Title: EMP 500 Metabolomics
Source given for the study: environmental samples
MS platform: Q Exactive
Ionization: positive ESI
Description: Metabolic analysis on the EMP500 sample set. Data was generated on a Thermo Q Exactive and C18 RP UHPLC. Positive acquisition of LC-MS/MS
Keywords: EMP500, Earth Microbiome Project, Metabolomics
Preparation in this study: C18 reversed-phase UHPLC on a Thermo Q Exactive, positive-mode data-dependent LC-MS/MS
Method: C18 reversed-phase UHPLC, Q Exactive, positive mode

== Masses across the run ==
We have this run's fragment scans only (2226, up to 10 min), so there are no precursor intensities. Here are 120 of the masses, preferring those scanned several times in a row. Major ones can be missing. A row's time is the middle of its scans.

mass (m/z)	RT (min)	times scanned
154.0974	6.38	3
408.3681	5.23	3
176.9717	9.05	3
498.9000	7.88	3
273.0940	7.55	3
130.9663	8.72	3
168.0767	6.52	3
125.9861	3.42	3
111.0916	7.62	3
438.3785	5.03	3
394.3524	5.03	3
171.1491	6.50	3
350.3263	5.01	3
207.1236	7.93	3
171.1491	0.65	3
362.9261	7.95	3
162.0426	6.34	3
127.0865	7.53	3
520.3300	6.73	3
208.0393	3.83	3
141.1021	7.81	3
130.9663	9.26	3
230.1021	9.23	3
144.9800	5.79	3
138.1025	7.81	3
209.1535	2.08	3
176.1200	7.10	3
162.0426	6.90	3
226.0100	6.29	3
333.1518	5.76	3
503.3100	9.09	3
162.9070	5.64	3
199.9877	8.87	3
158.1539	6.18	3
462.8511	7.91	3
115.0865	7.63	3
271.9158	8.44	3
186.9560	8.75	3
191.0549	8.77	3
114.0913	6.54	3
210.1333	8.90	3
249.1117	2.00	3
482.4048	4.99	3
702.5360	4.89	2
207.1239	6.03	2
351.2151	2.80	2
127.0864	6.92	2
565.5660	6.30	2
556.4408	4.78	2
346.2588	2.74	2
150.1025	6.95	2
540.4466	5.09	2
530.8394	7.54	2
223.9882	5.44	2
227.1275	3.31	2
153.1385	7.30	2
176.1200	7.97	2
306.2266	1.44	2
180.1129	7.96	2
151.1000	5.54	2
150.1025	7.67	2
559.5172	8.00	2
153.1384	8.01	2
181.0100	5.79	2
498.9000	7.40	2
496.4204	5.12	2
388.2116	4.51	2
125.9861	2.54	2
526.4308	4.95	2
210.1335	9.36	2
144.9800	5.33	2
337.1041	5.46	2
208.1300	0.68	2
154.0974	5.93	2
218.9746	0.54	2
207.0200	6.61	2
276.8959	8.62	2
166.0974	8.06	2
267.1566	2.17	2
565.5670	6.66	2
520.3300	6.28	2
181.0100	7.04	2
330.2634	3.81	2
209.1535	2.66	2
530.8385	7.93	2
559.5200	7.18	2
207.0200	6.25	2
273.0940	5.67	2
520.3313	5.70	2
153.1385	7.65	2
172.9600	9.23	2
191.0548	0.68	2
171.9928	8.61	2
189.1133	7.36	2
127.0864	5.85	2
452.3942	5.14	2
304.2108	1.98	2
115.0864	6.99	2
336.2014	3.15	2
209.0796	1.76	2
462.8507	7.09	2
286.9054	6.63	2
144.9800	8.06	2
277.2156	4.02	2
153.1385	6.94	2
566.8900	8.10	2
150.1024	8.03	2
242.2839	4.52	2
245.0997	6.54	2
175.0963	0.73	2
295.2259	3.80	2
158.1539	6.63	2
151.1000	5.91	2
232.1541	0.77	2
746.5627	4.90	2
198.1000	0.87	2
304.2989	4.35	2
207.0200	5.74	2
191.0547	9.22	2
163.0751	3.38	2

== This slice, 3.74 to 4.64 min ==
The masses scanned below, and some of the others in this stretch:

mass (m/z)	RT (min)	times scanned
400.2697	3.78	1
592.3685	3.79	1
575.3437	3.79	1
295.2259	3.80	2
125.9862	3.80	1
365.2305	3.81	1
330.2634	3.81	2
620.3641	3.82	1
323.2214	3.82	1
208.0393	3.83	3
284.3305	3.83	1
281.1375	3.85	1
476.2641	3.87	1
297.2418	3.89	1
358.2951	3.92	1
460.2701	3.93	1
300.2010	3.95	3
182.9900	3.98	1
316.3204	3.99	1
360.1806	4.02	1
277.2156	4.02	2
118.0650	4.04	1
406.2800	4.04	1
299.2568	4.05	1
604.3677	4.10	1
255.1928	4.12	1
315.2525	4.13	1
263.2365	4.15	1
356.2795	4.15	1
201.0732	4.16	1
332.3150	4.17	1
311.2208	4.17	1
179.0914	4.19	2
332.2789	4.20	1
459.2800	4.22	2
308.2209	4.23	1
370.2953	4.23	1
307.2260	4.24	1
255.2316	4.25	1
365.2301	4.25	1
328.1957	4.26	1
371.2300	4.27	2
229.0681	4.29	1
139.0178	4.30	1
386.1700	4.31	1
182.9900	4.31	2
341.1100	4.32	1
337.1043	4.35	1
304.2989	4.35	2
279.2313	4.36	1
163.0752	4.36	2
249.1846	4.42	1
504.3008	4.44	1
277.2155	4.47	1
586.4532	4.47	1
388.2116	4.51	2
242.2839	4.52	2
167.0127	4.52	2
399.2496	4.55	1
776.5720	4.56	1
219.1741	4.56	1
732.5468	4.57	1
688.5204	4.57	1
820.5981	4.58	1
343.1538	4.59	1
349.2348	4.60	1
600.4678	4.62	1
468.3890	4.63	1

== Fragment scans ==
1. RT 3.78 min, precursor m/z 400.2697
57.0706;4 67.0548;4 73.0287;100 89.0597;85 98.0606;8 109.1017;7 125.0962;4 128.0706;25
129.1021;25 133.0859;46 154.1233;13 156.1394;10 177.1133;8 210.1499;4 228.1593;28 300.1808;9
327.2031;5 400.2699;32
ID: Ranked ion formulas (unconfirmed): C21H38NO6+ 0.86. If right, neutral C21H37NO6, [M+H]+. If C21H38NO6+: peaks explained: 300.1808 C15H26NO5+, 228.1593 C12H22NO3+, 210.1499 C12H20NO2+, 154.1233 C9H16NO+, 128.0706 C6H10NO2+, 125.0962 C8H13O+, 109.1017 C8H13+, 98.0606 C5H8NO+, 73.0287 C3H5O2+, 67.0548 C5H7+, 57.0706 C4H9+.

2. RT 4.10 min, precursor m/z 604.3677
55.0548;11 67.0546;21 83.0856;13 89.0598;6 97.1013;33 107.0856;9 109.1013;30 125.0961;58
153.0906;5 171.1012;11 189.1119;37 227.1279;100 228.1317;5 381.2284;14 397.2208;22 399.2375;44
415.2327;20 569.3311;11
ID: Tentative composition C30H54NO11+.
Peak formulas, by exact mass: 55.0548: C4H7+ | 67.0546: C5H7+ | 83.0856: C6H11+ | 89.0598: C4H9O2+ | 97.1013: C7H13+ | 107.0856: C8H11+ | 109.1013: C8H13+ | 125.0961: C8H13O+ | 153.0906: C9H13O2+ | 171.1012: C9H15O3+ | 189.1119: C9H17O4+ | 227.1279: C12H19O4+ | 381.2284: C21H33O6+ | 397.2208: C21H33O7+ | 399.2375: C21H35O7+ | 415.2327: C21H35O8+ loss of C9H19NO3 | 569.3311: C30H49O10+ loss of H2O + NH3

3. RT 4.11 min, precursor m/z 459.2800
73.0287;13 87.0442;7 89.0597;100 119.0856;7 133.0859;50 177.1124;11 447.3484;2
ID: [M+H]+ of C20H42O11; best candidate, uncertain: decaethylene glycol, OCCOCCOCCOCCOCCOCCOCCOCCOCCOCCO. Likely class: Organooxygen compounds.
Peak formulas, by exact mass: 73.0287: C3H5O2+ | 87.0442: C4H7O2+ | 89.0597: C4H9O2+ | 119.0856: C9H11+ | 177.1124: C8H17O4+
Chance of each structure for C20H42O11 [M+H]+: decaethylene glycol, OCCOCCOCCOCCOCCOCCOCCOCCOCCOCCO 0.67 | none of these 0.33

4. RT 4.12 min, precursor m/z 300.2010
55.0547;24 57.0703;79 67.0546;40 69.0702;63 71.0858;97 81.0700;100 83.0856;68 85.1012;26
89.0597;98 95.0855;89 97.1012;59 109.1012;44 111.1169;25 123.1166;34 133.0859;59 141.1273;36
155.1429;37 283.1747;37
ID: Ion C12H30NO7+, likely [M+NH4]+ of C12H26O7; structure open.
Peak formulas, by exact mass: 55.0547: C4H7+ | 57.0703: C4H9+ | 67.0546: C5H7+ | 69.0702: C5H9+ | 71.0858: C5H11+ | 81.0700: C6H9+ | 83.0856: C6H11+ | 85.1012: C6H13+ | 89.0597: C4H9O2+ | 95.0855: C7H11+ | 97.1012: C7H13+ | 109.1012: C8H13+ | 111.1169: C8H15+ | 123.1166: C9H15+ | 141.1273: C9H17O+ | 155.1429: C10H19O+ | 283.1747: C12H27O7+ loss of NH3
Chance of each structure for C12H26O7 [M+NH4]+: Hexaethylene glycol, OCCOCCOCCOCCOCCOCCO 0.18 | none of these 0.82

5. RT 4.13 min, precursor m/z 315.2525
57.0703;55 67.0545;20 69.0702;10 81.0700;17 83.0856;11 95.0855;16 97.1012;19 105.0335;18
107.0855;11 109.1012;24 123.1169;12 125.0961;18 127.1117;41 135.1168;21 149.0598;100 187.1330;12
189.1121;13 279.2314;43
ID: Composition C18H35O4+; not identified further.
Peak formulas, by exact mass: 57.0703: C4H9+ | 67.0545: C5H7+ | 69.0702: C5H9+ | 81.0700: C6H9+ | 83.0856: C6H11+ | 95.0855: C7H11+ | 97.1012: C7H13+ | 105.0335: C7H5O+ | 107.0855: C8H11+ | 109.1012: C8H13+ | 123.1169: C9H15+ loss of C9H20O4 | 125.0961: C8H13O+ loss of C10H22O3 | 127.1117: C8H15O+ loss of C10H20O3 | 135.1168: C10H15+ | 187.1330: C10H19O3+ loss of C8H16O | 189.1121: C9H17O4+ loss of C9H18 | 279.2314: C18H31O2+ loss of 2 H2O

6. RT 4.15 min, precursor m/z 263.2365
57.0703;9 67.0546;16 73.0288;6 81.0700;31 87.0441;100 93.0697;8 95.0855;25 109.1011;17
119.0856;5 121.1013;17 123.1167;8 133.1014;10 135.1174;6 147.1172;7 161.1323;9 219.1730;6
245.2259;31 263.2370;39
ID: Composition C18H31O+; not identified further. Likely class: Fatty Acyls.
Peak formulas, by exact mass: 57.0703: C4H9+ | 67.0546: C5H7+ loss of C13H24O | 81.0700: C6H9+ loss of C12H22O | 93.0697: C7H9+ loss of C11H22O | 95.0855: C7H11+ loss of C11H20O | 109.1011: C8H13+ loss of C10H18O | 119.0856: C9H11+ loss of C9H20O | 121.1013: C9H13+ loss of C9H18O | 123.1167: C9H15+ loss of C9H16O | 135.1174: C10H15+ loss of C8H16O | 147.1172: C11H15+ loss of C7H16O | 161.1323: C12H17+ loss of C6H14O | 219.1730: C15H23O+ loss of C3H8 | 245.2259: C18H29+ loss of H2O | 263.2370: C18H31O+ (precursor)

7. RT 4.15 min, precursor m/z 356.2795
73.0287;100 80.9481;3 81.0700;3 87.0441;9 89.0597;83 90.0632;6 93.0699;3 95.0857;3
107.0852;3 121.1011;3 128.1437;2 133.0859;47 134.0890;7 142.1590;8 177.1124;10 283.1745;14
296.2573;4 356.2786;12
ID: Ion C20H38NO4+, likely [M+NH4]+ of C20H34O4; structure open.
Peak formulas, by exact mass: 73.0287: C3H5O2+ | 87.0441: C4H7O2+ | 356.2786: C20H38NO4+ (precursor)

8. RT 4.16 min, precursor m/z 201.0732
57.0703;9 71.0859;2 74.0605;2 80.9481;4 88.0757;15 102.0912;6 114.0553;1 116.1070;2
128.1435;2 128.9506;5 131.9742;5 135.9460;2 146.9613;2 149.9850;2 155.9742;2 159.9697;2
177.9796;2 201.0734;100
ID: Reads as inorganic or metal-containing ion. A better scan would help confirm this.

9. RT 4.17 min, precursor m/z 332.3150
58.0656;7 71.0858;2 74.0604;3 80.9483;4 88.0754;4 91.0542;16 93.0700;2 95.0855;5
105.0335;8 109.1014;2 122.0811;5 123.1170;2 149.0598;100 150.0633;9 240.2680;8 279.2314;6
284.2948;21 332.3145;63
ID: Tentative composition C19H42NO3+. A better scan would help confirm this.

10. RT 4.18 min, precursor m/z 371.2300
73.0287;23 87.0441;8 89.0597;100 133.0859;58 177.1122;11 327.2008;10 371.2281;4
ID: [M+H]+ of C16H34O9; probably Octaethylene glycol, OCCOCCOCCOCCOCCOCCOCCOCCO or a near isomer.
Peak formulas, by exact mass: 73.0287: C3H5O2+ | 87.0441: C4H7O2+ | 89.0597: C4H9O2+ | 177.1122: C8H17O4+ loss of C8H18O5 | 327.2008: C14H31O8+ loss of C2H4O | 371.2281: C16H35O9+ (precursor)
Chance of each structure for C16H34O9 [M+H]+: Octaethylene glycol, OCCOCCOCCOCCOCCOCCOCCOCCO 0.46 | none of these 0.54

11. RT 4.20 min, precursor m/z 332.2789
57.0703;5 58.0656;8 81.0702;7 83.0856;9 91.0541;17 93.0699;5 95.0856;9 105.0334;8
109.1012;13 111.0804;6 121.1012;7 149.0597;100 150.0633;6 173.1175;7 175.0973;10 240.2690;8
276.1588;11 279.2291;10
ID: Ion C18H38NO4+, likely [M+NH4]+ of C18H34O4; structure open.

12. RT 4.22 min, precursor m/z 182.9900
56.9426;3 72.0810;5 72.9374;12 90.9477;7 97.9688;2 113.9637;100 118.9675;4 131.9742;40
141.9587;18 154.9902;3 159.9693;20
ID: Reads as inorganic or metal-containing ion.

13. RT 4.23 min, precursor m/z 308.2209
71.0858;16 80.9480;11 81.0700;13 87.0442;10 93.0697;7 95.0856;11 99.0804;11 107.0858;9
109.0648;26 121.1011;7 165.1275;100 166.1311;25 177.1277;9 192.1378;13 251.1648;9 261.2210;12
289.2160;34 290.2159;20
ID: Composition C18H30NO3+; not identified further.
Peak formulas, by exact mass: 71.0858: C5H11+ | 81.0700: C6H9+ | 87.0442: C4H7O2+ | 93.0697: C7H9+ | 95.0856: C7H11+ | 99.0804: C6H11O+ | 107.0858: C8H11+ | 109.0648: C7H9O+ loss of C11H21NO2 | 121.1011: C9H13+ loss of C9H17NO3 | 165.1275: C11H17O+ loss of C7H13NO2 | 177.1277: C12H17O+ loss of C6H13NO2 | 192.1378: C12H18NO+ loss of C6H12O2 | 251.1648: C15H23O3+ loss of C3H7N

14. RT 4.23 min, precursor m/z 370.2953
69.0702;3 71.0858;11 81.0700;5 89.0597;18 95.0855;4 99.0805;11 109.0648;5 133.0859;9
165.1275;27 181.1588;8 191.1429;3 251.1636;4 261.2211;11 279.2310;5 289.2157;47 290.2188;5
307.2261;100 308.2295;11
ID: Ion C21H40NO4+, likely [M+NH4]+ of C21H36O4; structure open.
Peak formulas, by exact mass: 71.0858: C5H11+ | 81.0700: C6H9+ | 99.0805: C6H11O+ | 109.0648: C7H9O+ | 165.1275: C11H17O+ | 181.1588: C12H21O+ loss of C9H19NO3 | 261.2211: C18H29O+ | 279.2310: C18H31O2+ loss of C3H9NO2 | 289.2157: C19H29O2+ | 307.2261: C19H31O3+

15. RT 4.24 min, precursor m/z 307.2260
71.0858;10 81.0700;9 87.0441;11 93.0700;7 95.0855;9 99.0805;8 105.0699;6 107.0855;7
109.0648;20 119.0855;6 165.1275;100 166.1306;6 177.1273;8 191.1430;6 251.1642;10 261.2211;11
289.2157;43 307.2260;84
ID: Composition C19H31O3+; not identified further.
Peak formulas, by exact mass: 71.0858: C5H11+ | 81.0700: C6H9+ | 87.0441: C4H7O2+ | 93.0700: C7H9+ | 95.0855: C7H11+ | 99.0805: C6H11O+ | 105.0699: C8H9+ | 107.0855: C8H11+ | 109.0648: C7H9O+ loss of C12H22O2 | 119.0855: C9H11+ loss of C10H20O3 | 165.1275: C11H17O+ loss of C8H14O2 | 177.1273: C12H17O+ loss of C7H14O2 | 191.1430: C13H19O+ loss of C6H12O2 | 251.1642: C15H23O3+ loss of C4H8 | 261.2211: C18H29O+ loss of CH2O2 | 289.2157: C19H29O2+ loss of H2O | 307.2260: C19H31O3+ (precursor)

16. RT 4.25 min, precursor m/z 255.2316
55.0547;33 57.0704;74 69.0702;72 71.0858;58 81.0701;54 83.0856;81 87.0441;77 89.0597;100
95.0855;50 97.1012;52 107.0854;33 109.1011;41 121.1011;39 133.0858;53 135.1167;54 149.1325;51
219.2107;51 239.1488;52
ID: Ion C16H31O2+, likely [M+H]+ of C16H30O2; structure open.
Peak formulas, by exact mass: 55.0547: C4H7+ | 57.0704: C4H9+ loss of C12H22O2 | 69.0702: C5H9+ loss of C11H22O2 | 71.0858: C5H11+ loss of C11H20O2 | 81.0701: C6H9+ loss of C10H22O2 | 83.0856: C6H11+ loss of C10H20O2 | 87.0441: C4H7O2+ loss of C12H24 | 95.0855: C7H11+ loss of C9H20O2 | 97.1012: C7H13+ loss of C9H18O2 | 107.0854: C8H11+ | 109.1011: C8H13+ loss of C8H18O2 | 121.1011: C9H13+ | 135.1167: C10H15+ | 219.2107: C16H27+ loss of 2 H2O

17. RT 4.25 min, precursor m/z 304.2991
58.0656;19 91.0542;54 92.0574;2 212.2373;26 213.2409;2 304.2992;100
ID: [M]+ of C21H38N; probably Benzododecinium, CCCCCCCCCCCC[N+](C)(C)Cc1ccccc1 or a near isomer. Likely class: Benzene and substituted derivatives.
Peak formulas, by exact mass: 58.0656: C3H8N+ | 91.0542: C7H7+ | 212.2373: C14H30N+ loss of C7H8 | 304.2992: C21H38N+ (precursor)

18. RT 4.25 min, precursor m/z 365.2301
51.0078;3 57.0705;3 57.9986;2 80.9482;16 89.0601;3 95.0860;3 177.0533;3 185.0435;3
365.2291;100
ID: Low-mass fragments fit 95.0860 C7H11+, 89.0601 C4H9O2+, 57.0705 C4H9+. Commonly read as 89.0601 (polyethylene glycol unit), though other structures fit.

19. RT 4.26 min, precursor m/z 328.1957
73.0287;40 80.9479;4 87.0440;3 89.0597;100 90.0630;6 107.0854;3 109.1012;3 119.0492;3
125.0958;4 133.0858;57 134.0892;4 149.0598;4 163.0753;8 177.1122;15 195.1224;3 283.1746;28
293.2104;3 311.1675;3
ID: [M+NH4]+ of C13H26O8, probably O=COCCOCCOCCOCCOCCOCCO. Likely class: Carboxylic acids and derivatives.
Peak formulas, by exact mass: 73.0287: C3H5O2+ | 89.0597: C4H9O2+ from *CCOCCO | 125.0958: C8H13O+ | 149.0598: C9H9O2+ | 163.0753: C10H11O2+ | 177.1122: C8H17O4+ from *CCOCCOCCOCCO | 283.1746: C12H27O7+ loss of CH3NO
Chance of each structure for C13H26O8 [M+NH4]+: O=COCCOCCOCCOCCOCCOCCO 0.75 | none of these 0.25

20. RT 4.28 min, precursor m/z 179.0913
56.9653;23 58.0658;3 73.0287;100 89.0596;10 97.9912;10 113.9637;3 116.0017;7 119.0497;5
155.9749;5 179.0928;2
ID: Tentative composition C7H15O5+.
Peak formulas, by exact mass: 73.0287: C3H5O2+ loss of C4H10O3 | 89.0596: C4H9O2+ loss of C3H6O3 | 179.0928: C7H15O5+ (precursor)
Chance of each structure for C7H14O5 [M+H]+: 2-[2-(2-hydroxyethoxy)ethoxy]ethyl formate, O=COCCOCCOCCO 0.40 | none of these 0.60

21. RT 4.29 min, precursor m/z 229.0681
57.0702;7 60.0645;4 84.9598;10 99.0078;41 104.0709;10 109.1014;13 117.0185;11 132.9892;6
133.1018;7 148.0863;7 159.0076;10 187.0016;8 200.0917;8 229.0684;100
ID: Low-mass fragments fit 148.0863 C8H10N3+, 57.0702 C4H9+.

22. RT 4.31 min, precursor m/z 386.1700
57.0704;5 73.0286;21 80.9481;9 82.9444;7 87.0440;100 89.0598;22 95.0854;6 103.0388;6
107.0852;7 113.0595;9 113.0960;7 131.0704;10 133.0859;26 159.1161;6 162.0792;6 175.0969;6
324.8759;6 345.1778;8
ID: Tentative composition C20H24N3O5+.
Peak formulas, by exact mass: 57.0704: C4H9+ | 73.0286: C3H5O2+ | 87.0440: C4H7O2+ | 95.0854: C7H11+ | 103.0388: C4H7O3+ | 107.0852: C8H11+ | 113.0595: C6H9O2+ | 113.0960: C7H13O+ | 131.0704: C6H11O3+ | 159.1161: C12H15+ | 175.0969: C8H15O4+

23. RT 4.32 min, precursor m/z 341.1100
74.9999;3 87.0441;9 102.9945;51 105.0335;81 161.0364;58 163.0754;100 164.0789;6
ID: Low-mass fragments fit 87.0441 C4H7O2+. Ranked ion formulas (unconfirmed): C11H22N2O8P+ 0.11.

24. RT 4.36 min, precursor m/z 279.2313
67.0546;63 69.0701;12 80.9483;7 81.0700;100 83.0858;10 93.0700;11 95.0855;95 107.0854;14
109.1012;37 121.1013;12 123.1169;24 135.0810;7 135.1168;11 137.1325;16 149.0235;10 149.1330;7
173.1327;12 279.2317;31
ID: Composition C18H31O2+; not identified further. Likely class: Fatty Acyls.
Peak formulas, by exact mass: 67.0546: C5H7+ | 69.0701: C5H9+ | 81.0700: C6H9+ loss of C12H22O2 | 83.0858: C6H11+ loss of C12H20O2 | 93.0700: C7H9+ loss of C11H22O2 | 95.0855: C7H11+ loss of C11H20O2 | 107.0854: C8H11+ loss of C10H20O2 | 109.1012: C8H13+ loss of C10H18O2 | 121.1013: C9H13+ loss of C9H18O2 | 123.1169: C9H15+ loss of C9H16O2 | 135.0810: C9H11O+ loss of C9H20O | 135.1168: C10H15+ loss of C8H16O2 | 137.1325: C10H17+ loss of C8H14O2 | 149.1330: C11H17+ loss of C7H14O2 | 279.2317: C18H31O2+ (precursor)

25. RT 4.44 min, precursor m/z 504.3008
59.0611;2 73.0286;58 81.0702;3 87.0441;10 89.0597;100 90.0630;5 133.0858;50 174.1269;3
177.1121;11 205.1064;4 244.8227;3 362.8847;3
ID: Ion C21H46NO12+, likely [M+NH4]+ of C21H42O12; structure open. Likely class: Carboxylic acids and derivatives.
Peak formulas, by exact mass: 73.0286: C3H5O2+ | 87.0441: C4H7O2+ | 89.0597: C4H9O2+ | 177.1121: C8H17O4+ | 205.1064: C9H17O5+

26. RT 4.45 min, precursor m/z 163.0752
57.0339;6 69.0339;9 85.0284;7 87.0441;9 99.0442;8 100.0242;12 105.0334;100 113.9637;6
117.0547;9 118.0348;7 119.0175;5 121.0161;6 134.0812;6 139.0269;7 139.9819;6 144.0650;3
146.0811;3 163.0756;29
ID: Ion C10H11O2+, likely [M+H]+ of C10H10O2; structure open.
Peak formulas, by exact mass: 57.0339: C3H5O+ loss of C7H6O | 69.0339: C4H5O+ loss of C6H6O | 85.0284: C4H5O2+ loss of C6H6 | 87.0441: C4H7O2+ loss of C6H4 | 99.0442: C5H7O2+ loss of C5H4 | 105.0334: C7H5O+ loss of C3H6O | 163.0756: C10H11O2+ (precursor)
Chance of each structure for C10H10O2 [M+H]+: Benzoylacetone, CC(=O)CC(=O)c1ccccc1 0.25 | 2-hydroxy-1-phenylbut-2-en-1-one, CC=C(O)C(=O)c1ccccc1 0.13 | Allyl benzoate, C=CCOC(=O)c1ccccc1 0.11 | 3-hydroxy-1-phenylbut-3-en-1-one, C=C(O)CC(=O)c1ccccc1 0.09 | none of these 0.42

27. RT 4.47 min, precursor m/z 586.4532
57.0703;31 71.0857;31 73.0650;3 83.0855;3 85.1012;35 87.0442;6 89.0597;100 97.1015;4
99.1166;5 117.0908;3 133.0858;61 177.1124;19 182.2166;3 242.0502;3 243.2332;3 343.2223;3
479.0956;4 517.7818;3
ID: [M+NH4]+ of C29H60O10; a weak lead is CCCCCCCCCCCOCCOCCOCCOCCOCCOCCOCCOCCOCCO or something close to it.
Peak formulas, by exact mass: 57.0703: C4H9+ | 71.0857: C5H11+ | 85.1012: C6H13+ | 87.0442: C4H7O2+ | 89.0597: C4H9O2+ | 99.1166: C7H15+ | 177.1124: C8H17O4+

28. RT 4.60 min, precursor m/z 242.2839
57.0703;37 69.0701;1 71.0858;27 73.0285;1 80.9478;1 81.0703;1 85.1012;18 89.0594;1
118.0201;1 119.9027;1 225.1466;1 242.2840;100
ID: Composition C16H36N+; not identified further.
Peak formulas, by exact mass: 57.0703: C4H9+ loss of C12H27N | 71.0858: C5H11+ loss of C11H25N | 85.1012: C6H13+ loss of C10H23N | 242.2840: C16H36N+ (precursor)

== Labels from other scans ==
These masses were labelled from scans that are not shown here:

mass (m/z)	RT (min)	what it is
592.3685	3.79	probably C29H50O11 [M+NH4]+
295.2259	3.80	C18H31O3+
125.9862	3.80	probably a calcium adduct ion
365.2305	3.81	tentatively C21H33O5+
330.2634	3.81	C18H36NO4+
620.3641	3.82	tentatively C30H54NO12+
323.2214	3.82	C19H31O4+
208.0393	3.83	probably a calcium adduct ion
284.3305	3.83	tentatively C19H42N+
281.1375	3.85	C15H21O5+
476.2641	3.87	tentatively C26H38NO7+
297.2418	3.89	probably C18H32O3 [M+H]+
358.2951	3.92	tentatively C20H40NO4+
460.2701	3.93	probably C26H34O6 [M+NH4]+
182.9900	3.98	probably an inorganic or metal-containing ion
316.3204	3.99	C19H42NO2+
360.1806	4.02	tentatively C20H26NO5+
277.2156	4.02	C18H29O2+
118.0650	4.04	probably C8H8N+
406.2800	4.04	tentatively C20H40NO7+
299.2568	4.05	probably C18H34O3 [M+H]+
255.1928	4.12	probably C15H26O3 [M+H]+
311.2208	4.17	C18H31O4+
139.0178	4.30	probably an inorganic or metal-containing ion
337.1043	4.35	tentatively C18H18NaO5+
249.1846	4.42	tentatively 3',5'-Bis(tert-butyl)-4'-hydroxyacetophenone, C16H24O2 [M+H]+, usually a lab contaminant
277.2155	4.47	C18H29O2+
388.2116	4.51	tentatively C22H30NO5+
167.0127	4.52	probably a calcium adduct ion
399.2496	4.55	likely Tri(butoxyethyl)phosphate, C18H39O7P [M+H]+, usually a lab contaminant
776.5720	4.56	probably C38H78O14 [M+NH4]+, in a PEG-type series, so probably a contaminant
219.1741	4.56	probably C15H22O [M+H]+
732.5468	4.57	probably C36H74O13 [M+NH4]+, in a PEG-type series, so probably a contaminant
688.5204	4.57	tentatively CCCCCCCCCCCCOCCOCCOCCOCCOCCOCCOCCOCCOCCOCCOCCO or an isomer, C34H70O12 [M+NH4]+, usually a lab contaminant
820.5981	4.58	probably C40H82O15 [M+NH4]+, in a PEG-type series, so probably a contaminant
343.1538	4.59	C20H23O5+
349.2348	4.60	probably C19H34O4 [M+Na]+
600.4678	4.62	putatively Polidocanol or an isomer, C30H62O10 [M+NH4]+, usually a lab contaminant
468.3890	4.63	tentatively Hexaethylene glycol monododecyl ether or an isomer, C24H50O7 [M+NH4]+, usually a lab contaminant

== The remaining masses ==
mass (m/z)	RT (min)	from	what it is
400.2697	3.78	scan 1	unknown
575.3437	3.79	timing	probably [M+H]+ of the molecule that gives 592.3685 (C29H50O11)
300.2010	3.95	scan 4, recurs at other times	probably C12H26O7 [M+NH4]+ (perhaps background, or a peak's tail)
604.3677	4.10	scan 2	tentatively C30H54NO11+
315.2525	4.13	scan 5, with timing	probably [M+H]+ of the molecule that gives 332.2789 (C18H34O4)
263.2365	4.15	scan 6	C18H31O+
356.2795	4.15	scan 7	probably C20H34O4 [M+NH4]+
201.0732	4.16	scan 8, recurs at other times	probably an inorganic or metal-containing ion (perhaps background, or a peak's tail)
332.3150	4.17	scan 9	tentatively C19H42NO3+
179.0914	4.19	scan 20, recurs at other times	tentatively C7H15O5+ (perhaps background, or a peak's tail)
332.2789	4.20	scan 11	probably C18H34O4 [M+NH4]+
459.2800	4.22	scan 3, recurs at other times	tentatively decaethylene glycol, C20H42O11 [M+H]+, usually a lab contaminant (perhaps background, or a peak's tail)
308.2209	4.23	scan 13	C18H30NO3+
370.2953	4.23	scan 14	probably C21H36O4 [M+NH4]+
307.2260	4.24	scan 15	C19H31O3+
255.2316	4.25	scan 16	probably C16H30O2 [M+H]+
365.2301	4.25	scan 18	unknown
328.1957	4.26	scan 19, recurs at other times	likely O=COCCOCCOCCOCCOCCOCCO, C13H26O8 [M+NH4]+, usually a lab contaminant (perhaps background, or a peak's tail)
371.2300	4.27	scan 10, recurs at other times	likely Octaethylene glycol or an isomer, C16H34O9 [M+H]+, usually a lab contaminant (perhaps background, or a peak's tail)
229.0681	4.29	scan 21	unknown
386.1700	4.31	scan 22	tentatively C20H24N3O5+
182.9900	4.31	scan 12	probably an inorganic or metal-containing ion
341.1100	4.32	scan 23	unknown
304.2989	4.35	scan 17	likely Benzododecinium or an isomer, C21H38N [M]+, usually a lab contaminant
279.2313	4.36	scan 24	C18H31O2+
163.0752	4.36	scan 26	probably C10H10O2 [M+H]+
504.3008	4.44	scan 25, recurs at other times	probably C21H42O12 [M+NH4]+ (perhaps background, or a peak's tail)
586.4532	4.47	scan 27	tentatively CCCCCCCCCCCOCCOCCOCCOCCOCCOCCOCCOCCOCCO or an isomer, C29H60O10 [M+NH4]+, usually a lab contaminant
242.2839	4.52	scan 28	C16H36N+

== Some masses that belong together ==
- At 3.79 min, 2 masses probably come from one molecule, C29H50O11: 592.3685 [M+NH4]+ and 575.3437 [M+H]+.
- At 4.20 min, 2 masses probably come from one molecule, C18H34O4: 332.2789 [M+NH4]+ and 315.2525 [M+H]+.